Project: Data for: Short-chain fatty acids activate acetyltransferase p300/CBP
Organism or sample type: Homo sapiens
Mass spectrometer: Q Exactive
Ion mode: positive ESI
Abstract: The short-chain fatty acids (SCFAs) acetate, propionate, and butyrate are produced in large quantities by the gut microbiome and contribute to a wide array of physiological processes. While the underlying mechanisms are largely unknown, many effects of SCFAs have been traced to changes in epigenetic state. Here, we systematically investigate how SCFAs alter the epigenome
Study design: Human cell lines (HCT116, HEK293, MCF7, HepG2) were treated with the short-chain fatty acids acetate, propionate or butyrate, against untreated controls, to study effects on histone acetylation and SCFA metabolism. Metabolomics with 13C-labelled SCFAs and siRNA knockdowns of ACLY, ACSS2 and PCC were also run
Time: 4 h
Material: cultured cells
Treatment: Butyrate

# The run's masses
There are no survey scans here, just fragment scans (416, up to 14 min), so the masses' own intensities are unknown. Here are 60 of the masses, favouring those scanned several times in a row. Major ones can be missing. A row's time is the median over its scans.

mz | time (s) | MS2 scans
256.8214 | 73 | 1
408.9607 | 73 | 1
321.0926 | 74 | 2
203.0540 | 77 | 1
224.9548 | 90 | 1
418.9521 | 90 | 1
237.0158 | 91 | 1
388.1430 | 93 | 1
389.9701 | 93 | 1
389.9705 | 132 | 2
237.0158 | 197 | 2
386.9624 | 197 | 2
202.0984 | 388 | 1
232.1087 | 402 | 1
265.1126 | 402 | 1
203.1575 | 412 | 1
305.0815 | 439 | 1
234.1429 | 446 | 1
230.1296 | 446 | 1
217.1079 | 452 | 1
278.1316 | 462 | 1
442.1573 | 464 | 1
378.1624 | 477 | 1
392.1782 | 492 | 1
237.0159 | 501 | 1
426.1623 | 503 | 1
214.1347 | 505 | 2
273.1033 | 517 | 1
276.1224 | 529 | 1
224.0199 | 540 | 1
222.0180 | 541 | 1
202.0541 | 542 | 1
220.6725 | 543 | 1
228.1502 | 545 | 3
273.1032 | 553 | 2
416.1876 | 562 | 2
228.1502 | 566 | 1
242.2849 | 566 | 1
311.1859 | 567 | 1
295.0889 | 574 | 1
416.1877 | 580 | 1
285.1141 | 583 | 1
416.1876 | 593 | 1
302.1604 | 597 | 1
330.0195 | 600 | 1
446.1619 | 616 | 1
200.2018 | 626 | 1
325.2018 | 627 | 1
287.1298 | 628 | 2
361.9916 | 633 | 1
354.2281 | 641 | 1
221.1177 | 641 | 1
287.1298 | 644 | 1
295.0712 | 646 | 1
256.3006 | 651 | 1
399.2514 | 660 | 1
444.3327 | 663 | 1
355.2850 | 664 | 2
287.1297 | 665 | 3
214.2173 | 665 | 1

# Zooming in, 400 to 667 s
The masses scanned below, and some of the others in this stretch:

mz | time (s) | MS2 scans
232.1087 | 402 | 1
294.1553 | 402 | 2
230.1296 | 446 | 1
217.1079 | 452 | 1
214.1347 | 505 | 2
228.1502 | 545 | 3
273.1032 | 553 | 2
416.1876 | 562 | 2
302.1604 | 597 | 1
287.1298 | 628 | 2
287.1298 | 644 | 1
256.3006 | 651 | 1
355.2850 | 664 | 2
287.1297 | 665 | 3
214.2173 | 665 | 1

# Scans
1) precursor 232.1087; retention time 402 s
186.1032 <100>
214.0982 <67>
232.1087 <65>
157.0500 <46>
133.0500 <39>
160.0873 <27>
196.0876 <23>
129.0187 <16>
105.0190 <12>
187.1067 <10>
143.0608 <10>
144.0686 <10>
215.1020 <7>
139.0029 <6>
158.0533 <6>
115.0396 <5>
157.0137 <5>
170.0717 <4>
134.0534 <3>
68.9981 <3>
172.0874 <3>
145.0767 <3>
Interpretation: C12H14N3O2+; most likely C12H13N3O2 as [M+H]+. No structure assigned.
Possible structures for C12H13N3O2 [M+H]+ (probability):
- CC(O)C(=O)NNc1ccc2ccccc2n1 (in silico): 17%
- none of these: 83%
Peak formulas, by exact mass:
- 232.1087: C12H14N3O2+ precursor
- 214.0982: C12H12N3O+
- 196.0876: C12H10N3+
- 186.1032: C11H12N3+
- 170.0717: C10H8N3+
- 160.0873: C9H10N3+
- 143.0608: C9H7N2+

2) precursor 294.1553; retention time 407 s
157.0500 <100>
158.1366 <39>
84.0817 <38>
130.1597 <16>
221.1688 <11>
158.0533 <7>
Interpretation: Composition C12H24NO7+; not identified further. Class: Carboxylic acids and derivatives.

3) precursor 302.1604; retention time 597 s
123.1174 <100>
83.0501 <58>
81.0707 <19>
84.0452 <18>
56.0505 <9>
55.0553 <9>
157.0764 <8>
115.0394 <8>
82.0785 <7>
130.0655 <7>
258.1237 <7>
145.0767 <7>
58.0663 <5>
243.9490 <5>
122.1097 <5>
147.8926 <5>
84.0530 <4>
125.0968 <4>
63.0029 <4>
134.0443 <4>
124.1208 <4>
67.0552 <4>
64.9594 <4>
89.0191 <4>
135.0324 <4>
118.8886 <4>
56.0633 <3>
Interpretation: Composition C14H24NO6+; not identified further.
Peak formulas, by exact mass:
- 130.0655: C9H8N+
- 125.0968: C8H13O+
- 123.1174: C9H15+
- 115.0394: C5H7O3+
- 84.0452: C4H6NO+
- 83.0501: C5H7O+
- 81.0707: C6H9+
- 67.0552: C5H7+
- 58.0663: C3H8N+
- 56.0505: C3H6N+
- 55.0553: C4H7+

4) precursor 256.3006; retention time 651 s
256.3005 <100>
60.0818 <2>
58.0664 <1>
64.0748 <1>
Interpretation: Composition C17H38N+; not identified further. Class: Organonitrogen compounds.
Peak formulas, by exact mass:
- 256.3005: C17H38N+ precursor
- 60.0818: C3H10N+

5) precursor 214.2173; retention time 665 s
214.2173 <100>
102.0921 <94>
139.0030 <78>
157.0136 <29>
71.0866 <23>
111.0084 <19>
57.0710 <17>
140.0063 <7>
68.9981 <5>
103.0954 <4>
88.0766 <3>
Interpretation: C13H28NO+; most likely C13H27NO as [M+H]+. No structure assigned.
Possible structures for C13H27NO [M+H]+ (probability):
- N-octylpentanamide, CCCCCCCCNC(=O)CCCC: 10%
- 3-methyl-N-octylbutanamide, CCCCCCCCNC(=O)CC(C)C: 4%
- none of these: 86%
Peak formulas, by exact mass:
- 214.2173: C13H28NO+ precursor
- 102.0921: C5H12NO+
- 71.0866: C5H11+
- 57.0710: C4H9+

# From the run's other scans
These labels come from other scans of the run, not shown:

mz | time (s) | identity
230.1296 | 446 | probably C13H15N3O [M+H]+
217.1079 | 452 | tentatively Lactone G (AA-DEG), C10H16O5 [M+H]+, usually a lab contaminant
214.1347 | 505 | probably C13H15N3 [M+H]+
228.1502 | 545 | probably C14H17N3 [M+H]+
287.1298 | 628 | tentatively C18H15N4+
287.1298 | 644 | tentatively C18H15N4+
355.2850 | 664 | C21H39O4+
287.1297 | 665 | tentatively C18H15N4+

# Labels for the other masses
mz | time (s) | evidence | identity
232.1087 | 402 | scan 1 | probably C12H13N3O2 [M+H]+
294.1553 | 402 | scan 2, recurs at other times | C12H24NO7+ (perhaps background, or a peak's tail)
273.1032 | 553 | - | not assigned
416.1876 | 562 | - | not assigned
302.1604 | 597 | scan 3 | C14H24NO6+
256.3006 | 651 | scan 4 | C17H38N+
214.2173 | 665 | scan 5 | probably C13H27NO [M+H]+